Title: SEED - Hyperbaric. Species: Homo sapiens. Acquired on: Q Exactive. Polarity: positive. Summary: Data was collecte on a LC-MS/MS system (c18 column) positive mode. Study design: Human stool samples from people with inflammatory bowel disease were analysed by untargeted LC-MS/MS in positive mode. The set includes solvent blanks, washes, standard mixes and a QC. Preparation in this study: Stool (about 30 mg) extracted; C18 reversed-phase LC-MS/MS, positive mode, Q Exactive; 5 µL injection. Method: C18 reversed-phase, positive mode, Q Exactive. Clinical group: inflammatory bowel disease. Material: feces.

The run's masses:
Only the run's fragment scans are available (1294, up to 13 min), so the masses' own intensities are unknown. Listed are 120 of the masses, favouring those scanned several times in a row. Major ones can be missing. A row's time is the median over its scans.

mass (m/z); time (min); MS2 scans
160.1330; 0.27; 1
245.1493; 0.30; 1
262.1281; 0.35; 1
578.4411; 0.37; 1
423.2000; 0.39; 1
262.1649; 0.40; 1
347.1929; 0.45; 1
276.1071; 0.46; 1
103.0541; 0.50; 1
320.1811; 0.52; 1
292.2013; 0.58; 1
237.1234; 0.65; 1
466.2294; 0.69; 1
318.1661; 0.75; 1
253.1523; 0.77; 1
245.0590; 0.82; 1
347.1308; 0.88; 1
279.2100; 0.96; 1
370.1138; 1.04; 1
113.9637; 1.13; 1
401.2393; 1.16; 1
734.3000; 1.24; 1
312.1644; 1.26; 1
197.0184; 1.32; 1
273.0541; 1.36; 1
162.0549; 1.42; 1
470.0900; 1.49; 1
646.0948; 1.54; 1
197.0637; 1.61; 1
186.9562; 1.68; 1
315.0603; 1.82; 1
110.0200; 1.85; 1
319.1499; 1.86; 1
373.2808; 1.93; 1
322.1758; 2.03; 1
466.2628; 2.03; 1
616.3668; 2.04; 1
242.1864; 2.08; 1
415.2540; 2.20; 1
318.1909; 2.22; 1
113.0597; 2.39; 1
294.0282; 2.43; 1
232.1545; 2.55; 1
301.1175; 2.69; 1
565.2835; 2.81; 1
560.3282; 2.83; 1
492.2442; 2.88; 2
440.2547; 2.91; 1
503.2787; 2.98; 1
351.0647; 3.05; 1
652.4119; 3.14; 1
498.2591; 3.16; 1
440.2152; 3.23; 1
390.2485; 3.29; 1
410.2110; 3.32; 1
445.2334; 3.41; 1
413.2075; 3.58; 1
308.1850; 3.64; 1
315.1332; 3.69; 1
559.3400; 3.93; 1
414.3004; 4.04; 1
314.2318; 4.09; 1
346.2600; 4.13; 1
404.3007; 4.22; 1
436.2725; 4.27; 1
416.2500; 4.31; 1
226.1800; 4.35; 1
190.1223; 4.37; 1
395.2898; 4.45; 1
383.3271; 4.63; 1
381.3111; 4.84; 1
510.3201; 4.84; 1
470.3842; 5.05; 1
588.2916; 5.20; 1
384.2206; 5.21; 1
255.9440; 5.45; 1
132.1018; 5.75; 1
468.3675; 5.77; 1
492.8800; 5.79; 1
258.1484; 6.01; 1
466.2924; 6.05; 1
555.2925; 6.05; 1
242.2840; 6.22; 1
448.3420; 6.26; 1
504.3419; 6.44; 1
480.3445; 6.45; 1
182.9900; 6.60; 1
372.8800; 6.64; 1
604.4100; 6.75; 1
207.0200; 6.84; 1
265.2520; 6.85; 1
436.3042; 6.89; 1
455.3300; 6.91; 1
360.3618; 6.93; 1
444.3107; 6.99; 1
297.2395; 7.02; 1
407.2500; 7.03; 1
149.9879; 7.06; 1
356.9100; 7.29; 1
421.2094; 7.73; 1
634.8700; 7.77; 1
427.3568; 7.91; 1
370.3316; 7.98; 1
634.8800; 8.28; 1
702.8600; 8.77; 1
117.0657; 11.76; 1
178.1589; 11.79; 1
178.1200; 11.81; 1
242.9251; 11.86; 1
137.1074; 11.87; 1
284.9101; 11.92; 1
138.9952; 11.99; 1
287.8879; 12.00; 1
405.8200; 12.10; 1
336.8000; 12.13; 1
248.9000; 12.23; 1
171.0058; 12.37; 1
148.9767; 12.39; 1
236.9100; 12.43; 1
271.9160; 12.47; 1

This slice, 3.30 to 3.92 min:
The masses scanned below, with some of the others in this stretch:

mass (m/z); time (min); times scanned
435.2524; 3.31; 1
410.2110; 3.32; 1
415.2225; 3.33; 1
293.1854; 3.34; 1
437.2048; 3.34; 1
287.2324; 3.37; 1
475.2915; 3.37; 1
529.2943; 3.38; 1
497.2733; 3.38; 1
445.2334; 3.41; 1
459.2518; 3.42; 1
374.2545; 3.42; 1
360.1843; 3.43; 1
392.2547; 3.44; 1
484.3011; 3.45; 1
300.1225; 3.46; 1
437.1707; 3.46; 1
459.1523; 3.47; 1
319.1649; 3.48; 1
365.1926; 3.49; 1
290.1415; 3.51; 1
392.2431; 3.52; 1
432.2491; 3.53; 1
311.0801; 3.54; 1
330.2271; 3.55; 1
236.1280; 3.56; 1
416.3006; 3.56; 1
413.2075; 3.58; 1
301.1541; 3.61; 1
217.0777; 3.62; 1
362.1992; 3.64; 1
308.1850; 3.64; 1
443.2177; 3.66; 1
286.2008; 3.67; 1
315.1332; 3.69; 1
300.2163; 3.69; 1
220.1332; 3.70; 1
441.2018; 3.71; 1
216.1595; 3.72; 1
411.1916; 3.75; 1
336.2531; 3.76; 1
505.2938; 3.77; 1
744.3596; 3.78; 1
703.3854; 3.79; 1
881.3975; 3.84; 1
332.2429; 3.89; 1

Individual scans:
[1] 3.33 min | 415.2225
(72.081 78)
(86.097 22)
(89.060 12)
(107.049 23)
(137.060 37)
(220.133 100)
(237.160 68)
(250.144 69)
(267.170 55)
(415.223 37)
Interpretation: Ion C23H31N2O5+, likely [M+H]+ of C23H30N2O5; structure open. Class: Phenols.
Possible structures for C23H30N2O5 [M+H]+ (probability): COc1cc(CCC(=O)NCCCCNC(=O)CCc2ccc(O)cc2)ccc1O (in silico): 0.21; other: 0.79
Peak assignments: 415.223: C23H31N2O5+ (precursor); 267.170: C14H23N2O3+; 250.144: C14H20NO3+; 237.160: C13H21N2O2+; 220.133: C13H18NO2+; 137.060: C8H9O2+; 107.049: C7H7O+; 86.097: C5H12N+; 72.081: C4H10N+

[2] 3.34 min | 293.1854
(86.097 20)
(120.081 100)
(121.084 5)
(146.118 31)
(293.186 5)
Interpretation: Ion C16H25N2O3+, likely [M+H]+ of C16H24N2O3; structure open. Class: Carboxylic acids and derivatives.
Possible structures for C16H24N2O3 [M+H]+ (probability): COC(=O)C(CC(C)C)NC(=O)C(N)Cc1ccccc1: 0.46; COC(=O)C(Cc1ccccc1)NC(=O)C(N)CC(C)C: 0.07; CCC(C)C(NC(=O)C(N)Cc1ccccc1)C(=O)OC (in silico): 0.03; other: 0.44
Peak assignments: 293.186: C16H25N2O3+ (precursor); 146.118: C7H16NO2+; 120.081: C8H10N+; 86.097: C5H12N+

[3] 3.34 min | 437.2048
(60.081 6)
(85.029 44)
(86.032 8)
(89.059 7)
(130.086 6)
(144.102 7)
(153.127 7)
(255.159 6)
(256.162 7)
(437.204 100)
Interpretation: Appears at about the same time as scan 1, and the two masses fit one molecule, C23H30N2O5, as [M+H]+ there and [M+Na]+ here. So this ion is probably C23H30N2NaO5+.
Peak assignments: 437.204: C23H30N2NaO5+ (precursor); 255.159: C14H23O4+; 153.127: C10H17O+; 144.102: C7H14NO2+; 130.086: C6H12NO2+; 85.029: C4H5O2+; 60.081: C3H10N+

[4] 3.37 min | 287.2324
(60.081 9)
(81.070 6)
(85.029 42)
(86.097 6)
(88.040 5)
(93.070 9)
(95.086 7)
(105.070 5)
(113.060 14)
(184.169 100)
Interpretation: The ion is C15H31N2O3+.
Possible structures for C15H30N2O3 [M+H]+ (probability): carboxymethyl-dimethyl-[3-(octanoylamino)propyl]azanium, CCCCCCCC(=O)NCCC[N+](C)(C)CC(=O)[O-]: 0.23; other: 0.77
Peak assignments: 184.169: C11H22NO+; 113.060: C6H9O2+; 105.070: C8H9+; 95.086: C7H11+; 93.070: C7H9+; 88.040: C3H6NO2+; 86.097: C5H12N+; 85.029: C4H5O2+; 81.070: C6H9+; 60.081: C3H10N+

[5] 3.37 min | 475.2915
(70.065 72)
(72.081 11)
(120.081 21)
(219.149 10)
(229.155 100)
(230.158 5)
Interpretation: The ion is C25H39N4O5+. Class: Polypeptides.
Peak assignments: 229.155: C11H21N2O3+; 219.149: C13H19N2O+; 120.081: C8H10N+; 72.081: C4H10N+; 70.065: C4H8N+

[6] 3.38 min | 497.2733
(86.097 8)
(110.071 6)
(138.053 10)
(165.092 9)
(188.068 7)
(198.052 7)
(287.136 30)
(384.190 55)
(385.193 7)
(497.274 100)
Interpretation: Ion C25H38N4NaO5+, likely [M+Na]+ of C25H38N4O5; structure open. Class: Polypeptides.
Possible structures for C25H38N4O5 [M+Na]+ (probability): CCC(C)C(NC(=O)C1CCCN1C(=O)C(Cc1ccccc1)NC(=O)C(N)C(C)C)C(=O)O (in silico): 0.07; CC(C)CC(NC(=O)C1CCCN1C(=O)C(Cc1ccccc1)NC(=O)C(N)C(C)C)C(=O)O (in silico): 0.06; other: 0.87
Peak assignments: 497.274: C25H38N4NaO5+ (precursor); 384.190: C19H27N3NaO4+; 198.052: C10H9NNaO2+; 188.068: C9H11NNaO2+; 165.092: C10H13O2+; 138.053: C5H9NNaO2+; 110.071: C5H8N3+; 86.097: C5H12N+

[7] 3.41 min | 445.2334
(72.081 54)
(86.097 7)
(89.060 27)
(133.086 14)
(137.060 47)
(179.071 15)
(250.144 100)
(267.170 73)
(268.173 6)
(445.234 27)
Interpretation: Tentatively JBIR-94, COc1cc(CCC(=O)NCCCCNC(=O)CCc2ccc(O)c(OC)c2)ccc1O or a related isomer (C24H32N2O6, [M+H]+).
Possible structures for C24H32N2O6 [M+H]+ (probability): JBIR-94, COc1cc(CCC(=O)NCCCCNC(=O)CCc2ccc(O)c(OC)c2)ccc1O: 0.41; COc1ccc(CCC(=O)NCCCCNC(=O)CCc2ccc(OC)c(O)c2)cc1O (in silico): 0.03; other: 0.56
Peak assignments: 445.234: C24H33N2O6+ (precursor); 267.170: C14H23N2O3+; 250.144: C14H20NO3+; 179.071: C10H11O3+; 137.060: C8H9O2+; 86.097: C5H12N+; 72.081: C4H10N+

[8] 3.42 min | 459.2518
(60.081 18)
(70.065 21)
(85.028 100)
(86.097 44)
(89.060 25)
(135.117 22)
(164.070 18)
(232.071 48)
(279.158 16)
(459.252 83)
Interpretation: Fragments with one fitting formula: 135.117 C10H15+, 89.060 C4H9O2+, 86.097 C5H12N+, 85.028 C4H5O2+, 70.065 C4H8N+, 60.081 C3H10N+. No confident formula. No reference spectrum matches.

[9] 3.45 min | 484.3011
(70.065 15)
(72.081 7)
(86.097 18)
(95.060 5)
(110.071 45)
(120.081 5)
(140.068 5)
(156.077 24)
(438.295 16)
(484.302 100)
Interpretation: Fragments with one fitting formula: 156.077 C6H10N3O2+, 120.081 C8H10N+, 110.071 C5H8N3+, 95.060 C5H7N2+, 86.097 C5H12N+, 72.081 C4H10N+, 70.065 C4H8N+. No confident formula. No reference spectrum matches.

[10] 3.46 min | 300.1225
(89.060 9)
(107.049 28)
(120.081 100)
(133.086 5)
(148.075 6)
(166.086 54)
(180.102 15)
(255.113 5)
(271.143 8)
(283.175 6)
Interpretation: Ion C17H18NO4+, likely [M+H]+ of C17H17NO4; structure open. Class: Carboxylic acids and derivatives.
Possible structures for C17H17NO4 [M+H]+ (probability): 2-[[2-(4-hydroxyphenyl)acetyl]amino]-3-phenylpropanoic acid, O=C(Cc1ccc(O)cc1)NC(Cc1ccccc1)C(=O)O (in silico): 0.10; other: 0.90
Peak assignments: 180.102: C10H14NO2+; 166.086: C9H12NO2+; 148.075: C9H10NO+; 120.081: C8H10N+; 107.049: C7H7O+

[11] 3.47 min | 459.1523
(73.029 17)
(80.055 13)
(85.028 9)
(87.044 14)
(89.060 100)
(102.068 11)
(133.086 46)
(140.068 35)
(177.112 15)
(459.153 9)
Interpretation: Tentative composition C24H24N2NaO6+. This ion alone may not settle the call.
Peak assignments: 459.153: C24H24N2NaO6+ (precursor); 140.068: C5H11NNaO2+; 87.044: C4H7O2+; 85.028: C4H5O2+; 73.029: C3H5O2+

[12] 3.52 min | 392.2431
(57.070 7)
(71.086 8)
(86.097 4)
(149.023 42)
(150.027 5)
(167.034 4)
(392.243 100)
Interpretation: Tentative formulas, best first: C22H34NO5+, score 0.83. If C22H34NO5+: peaks explained: 167.034 C8H7O4+, 149.023 C8H5O3+, 86.097 C5H12N+, 71.086 C5H11+, 57.070 C4H9+. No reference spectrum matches.

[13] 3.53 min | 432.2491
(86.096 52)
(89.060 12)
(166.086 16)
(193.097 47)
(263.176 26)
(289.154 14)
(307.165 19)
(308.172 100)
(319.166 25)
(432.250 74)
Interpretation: Tentative composition C23H34N3O5+. This ion alone may not settle the call.
Peak assignments: 432.250: C23H34N3O5+ (precursor); 319.166: C17H23N2O4+; 308.172: C16H24N2O4+•; 307.165: C16H23N2O4+; 289.154: C16H21N2O3+; 263.176: C15H23N2O2+; 193.097: C10H13N2O2+; 166.086: C9H12NO2+; 86.096: C5H12N+

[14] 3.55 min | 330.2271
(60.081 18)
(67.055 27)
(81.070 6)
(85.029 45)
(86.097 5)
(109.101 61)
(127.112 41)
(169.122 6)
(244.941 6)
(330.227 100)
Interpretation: acylcarnitine; CAR 10:1;O; C17H31NO5; [M+H]+.
Peak assignments: 330.227: C17H32NO5+ (precursor); 169.122: C10H17O2+; 127.112: C8H15O+; 109.101: C8H13+; 86.097: C5H12N+; 85.029: C4H5O2+; 81.070: C6H9+; 67.055: C5H7+; 60.081: C3H10N+

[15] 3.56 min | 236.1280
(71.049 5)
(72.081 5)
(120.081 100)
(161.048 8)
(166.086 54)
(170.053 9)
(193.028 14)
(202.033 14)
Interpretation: Neutral formula C13H17NO3 ([M+H]+); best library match Phe-C4:0, SMILES CCCC(=O)NC(Cc1ccccc1)C(=O)O.
Peak assignments: 166.086: C9H12NO2+ from *NC(Cc1ccccc1)C(=O)O; 120.081: C8H10N+ phenylalanine immonium; 71.049: C4H7O+ from *C(=O)CCC

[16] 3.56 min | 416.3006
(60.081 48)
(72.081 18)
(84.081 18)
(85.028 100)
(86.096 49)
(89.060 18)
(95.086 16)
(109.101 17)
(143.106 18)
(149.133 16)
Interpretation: Lipid: CAR 15:1;O2 (C22H41NO6, [M+H]+). The places of the oxygens and of any double bond are not determined.
Peak assignments: 149.133: C11H17+; 143.106: C8H15O2+; 109.101: C8H13+; 95.086: C7H11+; 86.096: C5H12N+; 85.028: C4H5O2+; 84.081: C5H10N+; 72.081: C4H10N+; 60.081: C3H10N+

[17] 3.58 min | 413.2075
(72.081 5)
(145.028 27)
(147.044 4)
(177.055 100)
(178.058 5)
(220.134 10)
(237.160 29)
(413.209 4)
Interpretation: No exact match. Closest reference: Diferuloyl putrescine, COc1cc(C=CC(=O)NCCCCNC(=O)C=Cc2ccc(O)c(OC)c2)ccc1O ([M+H]+ 441.2020), shifted by -27.9949 (-CO). Likely C23H28N2O5, observed as [M+H]+. The formula is firmer than the structure.
Peak assignments: 413.209: C23H29N2O5+ (precursor); 237.160: C13H21N2O2+; 220.134: C13H18NO2+; 177.055: C10H9O3+; 145.028: C9H5O2+

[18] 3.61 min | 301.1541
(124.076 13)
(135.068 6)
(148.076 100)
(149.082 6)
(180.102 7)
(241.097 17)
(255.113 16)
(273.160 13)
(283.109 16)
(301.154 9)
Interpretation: The ion is C17H21N2O3+.
Peak assignments: 301.154: C17H21N2O3+ (precursor); 273.160: C16H21N2O2+ (loss of CO); 255.113: C15H15N2O2+ (loss of C2H6O); 241.097: C14H13N2O2+ (loss of C3H8O); 180.102: C10H14NO2+; 148.076: C9H10NO+; 124.076: C7H10NO+

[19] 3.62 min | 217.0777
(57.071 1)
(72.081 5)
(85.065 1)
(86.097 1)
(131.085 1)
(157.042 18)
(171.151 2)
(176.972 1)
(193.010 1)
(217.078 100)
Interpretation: Fragments with one fitting formula: 86.097 C5H12N+. No confident formula. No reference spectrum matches.

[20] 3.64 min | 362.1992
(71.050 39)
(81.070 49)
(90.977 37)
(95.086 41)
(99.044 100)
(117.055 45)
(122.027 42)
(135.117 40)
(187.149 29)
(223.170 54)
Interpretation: Ion C17H32NO5S+, likely [M+H]+ of C17H31NO5S; structure open.
Peak assignments: 223.170: C14H23O2+; 187.149: C14H19+; 135.117: C10H15+; 122.027: C3H8NO2S+; 117.055: C5H9O3+; 99.044: C5H7O2+; 95.086: C7H11+; 81.070: C6H9+; 71.050: C4H7O+

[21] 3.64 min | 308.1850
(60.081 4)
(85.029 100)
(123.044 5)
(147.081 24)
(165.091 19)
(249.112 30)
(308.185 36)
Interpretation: The ion is C17H26NO4+.
Peak assignments: 308.185: C17H26NO4+ (precursor); 249.112: C14H17O4+ (loss of C3H9N); 165.091: C10H13O2+; 147.081: C10H11O+; 123.044: C7H7O2+; 85.029: C4H5O2+; 60.081: C3H10N+

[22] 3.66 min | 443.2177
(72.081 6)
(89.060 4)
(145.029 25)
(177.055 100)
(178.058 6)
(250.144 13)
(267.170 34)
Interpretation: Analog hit: Diferuloyl putrescine | COc1cc(C=CC(=O)NCCCCNC(=O)C=Cc2ccc(O)c(OC)c2)ccc1O | [M+H]+ | delta +2.0157 | +H2. So [M+H]+ of C24H30N2O6. Suggests two more hydrogens (a reduced form). Treat the relationship as a lead only.
Peak assignments: 267.170: C14H23N2O3+; 250.144: C14H20NO3+; 177.055: C10H9O3+; 145.029: C9H5O2+

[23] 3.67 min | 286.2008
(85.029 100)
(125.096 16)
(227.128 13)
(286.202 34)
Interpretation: Lipid: CAR 8:1 (C15H27NO4, [M+H]+).
Peak assignments: 286.202: C15H28NO4+ (precursor); 227.128: C12H19O4+ (loss of C3H9N); 125.096: C8H13O+; 85.029: C4H5O2+

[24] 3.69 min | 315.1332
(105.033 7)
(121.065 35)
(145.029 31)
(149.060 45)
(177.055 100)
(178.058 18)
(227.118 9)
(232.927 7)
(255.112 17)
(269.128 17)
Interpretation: Ion C17H19N2O4+, likely [M+H]+ of C17H18N2O4; structure open.
Peak assignments: 269.128: C16H17N2O2+ (loss of CH2O2); 255.112: C15H15N2O2+ (loss of C2H4O2); 227.118: C14H15N2O+ (loss of C3H4O3); 177.055: C10H9O3+; 149.060: C9H9O2+; 145.029: C9H5O2+; 121.065: C8H9O+; 105.033: C7H5O+

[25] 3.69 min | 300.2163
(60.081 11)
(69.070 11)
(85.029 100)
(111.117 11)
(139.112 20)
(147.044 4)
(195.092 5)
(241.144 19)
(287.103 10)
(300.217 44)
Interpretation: [M+H]+ of CAR 9:1, C16H29NO4 (rule-based lipid annotation).
Peak assignments: 300.217: C16H30NO4+ (precursor); 241.144: C13H21O4+ (loss of C3H9N); 147.044: C9H7O2+; 139.112: C9H15O+; 111.117: C8H15+; 85.029: C4H5O2+; 69.070: C5H9+; 60.081: C3H10N+

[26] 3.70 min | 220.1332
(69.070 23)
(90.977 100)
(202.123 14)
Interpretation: Ion C13H18NO2+, likely [M+H]+ of C13H17NO2; structure open. Much of the strong signal is not assigned to this ion.

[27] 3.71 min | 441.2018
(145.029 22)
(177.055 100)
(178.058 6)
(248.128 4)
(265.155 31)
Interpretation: Level 2: Diferuloyl putrescine | C24H28N2O6 | [M+H]+ | C(CCCNC(=O)C=Cc1ccc(O)c(OC)c1)NC(=O)C=Cc1ccc(O)c(OC)c1. (Phenols).
Peak assignments: 265.155: C14H21N2O3+ from *NCCCCNC(=O)C=Cc1ccc(O)c(OC)c1; 248.128: C14H18NO3+ from *CCCCNC(=O)C=Cc1ccc(O)c(OC)c1; 177.055: C10H9O3+ feruloyl acylium; 145.029: C9H5O2+

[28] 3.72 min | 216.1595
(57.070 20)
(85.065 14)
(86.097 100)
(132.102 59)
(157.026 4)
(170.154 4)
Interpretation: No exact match. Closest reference: Leu-C7:0, CCCCCCC(=O)NC(CC(C)C)C(=O)O ([M+H]+ 244.1907), shifted by -28.0313 (-C2H4). That gives C11H21NO3 ([M+H]+).
Peak assignments: 170.154: C10H20NO+ (loss of CH2O2); 132.102: C6H14NO2+ (loss of C5H8O); 86.097: C5H12N+; 85.065: C5H9O+; 57.070: C4H9+

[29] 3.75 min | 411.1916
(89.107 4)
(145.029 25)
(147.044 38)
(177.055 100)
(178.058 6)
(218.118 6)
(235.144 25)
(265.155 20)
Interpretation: [M+H]+ of C23H26N2O5, probably COc1cc(C=CC(=O)NCCCCNC(=O)C=Cc2ccc(O)cc2)ccc1O. Class: Cinnamic acids and derivatives.
Possible structures for C23H26N2O5 [M+H]+ (probability): COc1cc(C=CC(=O)NCCCCNC(=O)C=Cc2ccc(O)cc2)ccc1O: 0.72; Coumaroyl feruloylputrescine, COc1cc(C=CC(=O)N(CCCCN)C(=O)C=Cc2ccc(O)cc2)ccc1O: 0.04; other: 0.24
Peak assignments: 265.155: C14H21N2O3+; 235.144: C13H19N2O2+ from *NCCCCNC(=O)C=Cc1ccc(O)cc1; 218.118: C13H16NO2+ from *CCCCNC(=O)C=Cc1ccc(O)cc1; 177.055: C10H9O3+ feruloyl acylium; 147.044: C9H7O2+ coumaroyl acylium; 145.029: C9H5O2+; 89.107: C4H13N2+

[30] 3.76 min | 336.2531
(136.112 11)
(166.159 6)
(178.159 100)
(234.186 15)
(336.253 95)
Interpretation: The ion is C20H34NO3+.
Peak assignments: 336.253: C20H34NO3+ (precursor); 234.186: C15H24NO+; 178.159: C12H20N+; 166.159: C11H20N+; 136.112: C9H14N+

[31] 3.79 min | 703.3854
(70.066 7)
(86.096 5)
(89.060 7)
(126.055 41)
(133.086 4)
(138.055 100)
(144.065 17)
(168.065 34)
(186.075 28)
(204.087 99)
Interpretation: Tentatively CC(=O)NC1C(OC2CCC3(C)C(C2)CC(O)C2C3CCC3(C)C(C(C)CCC(=O)NCCS(=O)(=O)O)CCC23)OC(CO)C(O)C1O or a related isomer (C34H58N2O11S, [M+H]+). Class: Steroids and steroid derivatives.
Possible structures for C34H58N2O11S [M+H]+ (probability): CC(=O)NC1C(OC2CCC3(C)C(C2)CC(O)C2C3CCC3(C)C(C(C)CCC(=O)NCCS(=O)(=O)O)CCC23)OC(CO)C(O)C1O: 0.36; CC(=O)NC1C(OC2CCC3(C)C(CCC4C3CC(O)C3(C)C(C(C)CCC(=O)NCCS(=O)(=O)O)CCC43)C2)OC(CO)C(O)C1O: 0.10; CC(=O)NC1C(OC2CC3CC(O)CCC3(C)C3CCC4(C)C(C(C)CCC(=O)NCCS(=O)(=O)O)CCC4C23)OC(CO)C(O)C1O (in silico): 0.05; other: 0.49
Peak assignments: 204.087: C8H14NO5+; 186.075: C8H12NO4+; 168.065: C8H10NO3+; 144.065: C6H10NO3+; 138.055: C7H8NO2+; 133.086: C6H13O3+; 126.055: C6H8NO2+; 89.060: C4H9O2+; 86.096: C5H12N+; 70.066: C4H8N+

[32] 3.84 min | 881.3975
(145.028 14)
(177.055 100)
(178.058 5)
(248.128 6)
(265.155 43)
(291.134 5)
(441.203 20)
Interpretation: The ion is C48H57N4O12+. Class: Cinnamic acids and derivatives.
Peak assignments: 441.203: C24H29N2O6+; 291.134: C15H19N2O4+; 265.155: C14H21N2O3+; 248.128: C14H18NO3+; 177.055: C10H9O3+; 145.028: C9H5O2+

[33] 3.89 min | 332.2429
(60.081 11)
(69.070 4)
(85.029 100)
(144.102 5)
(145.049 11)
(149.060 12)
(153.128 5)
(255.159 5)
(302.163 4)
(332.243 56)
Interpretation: Lipid: CAR 10:0;O (C17H33NO5, [M+H]+). Only the carbons, unsaturation and extra oxygens of the chain are known.
Peak assignments: 332.243: C17H34NO5+ (precursor); 255.159: C14H23O4+; 153.128: C10H17O+; 149.060: C9H9O2+; 145.049: C6H9O4+; 144.102: C7H14NO2+; 85.029: C4H5O2+; 69.070: C5H9+; 60.081: C3H10N+

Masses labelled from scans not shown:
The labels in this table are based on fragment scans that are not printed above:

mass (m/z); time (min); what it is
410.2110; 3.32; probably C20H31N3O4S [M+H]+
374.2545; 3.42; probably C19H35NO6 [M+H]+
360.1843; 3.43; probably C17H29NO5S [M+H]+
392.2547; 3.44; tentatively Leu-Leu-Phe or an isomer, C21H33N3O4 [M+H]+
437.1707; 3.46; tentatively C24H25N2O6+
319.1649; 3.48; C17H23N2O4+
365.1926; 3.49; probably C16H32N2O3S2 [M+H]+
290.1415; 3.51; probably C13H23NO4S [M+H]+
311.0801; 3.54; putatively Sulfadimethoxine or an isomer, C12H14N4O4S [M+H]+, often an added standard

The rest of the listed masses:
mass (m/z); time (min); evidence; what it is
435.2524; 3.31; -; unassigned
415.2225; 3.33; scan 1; probably C23H30N2O5 [M+H]+
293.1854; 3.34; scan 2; probably C16H24N2O3 [M+H]+
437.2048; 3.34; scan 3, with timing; probably [M+Na]+ of the molecule that gives 415.2225 (C23H30N2O5)
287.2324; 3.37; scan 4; C15H31N2O3+
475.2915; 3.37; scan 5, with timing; probably [M+H]+ of the molecule that gives 497.2733 (C25H38N4O5)
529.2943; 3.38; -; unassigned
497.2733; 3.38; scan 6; probably C25H38N4O5 [M+Na]+
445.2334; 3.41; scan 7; tentatively JBIR-94 or an isomer, C24H32N2O6 [M+H]+
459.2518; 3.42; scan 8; unassigned
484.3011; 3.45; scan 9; unassigned
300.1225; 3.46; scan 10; probably C17H17NO4 [M+H]+
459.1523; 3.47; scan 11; tentatively C24H24N2NaO6+
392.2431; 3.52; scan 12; unassigned
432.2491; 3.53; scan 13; tentatively C23H34N3O5+
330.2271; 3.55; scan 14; CAR 10:1;O, C17H31NO5 [M+H]+
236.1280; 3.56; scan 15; putatively Phe-C4:0, C13H17NO3 [M+H]+
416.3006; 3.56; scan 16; CAR 15:1;O2, C22H41NO6 [M+H]+
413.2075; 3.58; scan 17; probably C23H28N2O5 [M+H]+
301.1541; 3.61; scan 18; C17H21N2O3+
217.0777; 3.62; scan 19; unassigned
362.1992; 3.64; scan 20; probably C17H31NO5S [M+H]+
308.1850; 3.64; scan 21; C17H26NO4+
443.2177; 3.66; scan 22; probably C24H30N2O6 [M+H]+
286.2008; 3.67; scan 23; CAR 8:1, C15H27NO4 [M+H]+
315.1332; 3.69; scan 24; probably C17H18N2O4 [M+H]+
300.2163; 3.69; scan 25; CAR 9:1, C16H29NO4 [M+H]+
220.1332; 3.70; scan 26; probably C13H17NO2 [M+H]+ (the spectrum may be mixed)
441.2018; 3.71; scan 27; putatively Diferuloyl putrescine, C24H28N2O6 [M+H]+
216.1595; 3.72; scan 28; probably C11H21NO3 [M+H]+
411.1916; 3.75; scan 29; likely COc1cc(C=CC(=O)NCCCCNC(=O)C=Cc2ccc(O)cc2)ccc1O, C23H26N2O5 [M+H]+
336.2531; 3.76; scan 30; C20H34NO3+
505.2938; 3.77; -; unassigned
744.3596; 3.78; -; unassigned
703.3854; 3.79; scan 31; tentatively CC(=O)NC1C(OC2CCC3(C)C(C2)CC(O)C2C3CCC3(C)C(C(C)CCC(=O)NCCS(=O)(=O)O)CCC23)OC(CO)C(O)C1O or an isomer, C34H58N2O11S [M+H]+
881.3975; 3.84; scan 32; C48H57N4O12+
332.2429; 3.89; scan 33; CAR 10:0;O, C17H33NO5 [M+H]+

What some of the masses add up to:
- At 3.33 min, 2 masses probably come from one molecule, C23H30N2O5: 415.2225 [M+H]+ and 437.2048 [M+Na]+.
- At 3.38 min, 2 masses probably come from one molecule, C25H38N4O5: 497.2733 [M+Na]+ and 475.2915 [M+H]+.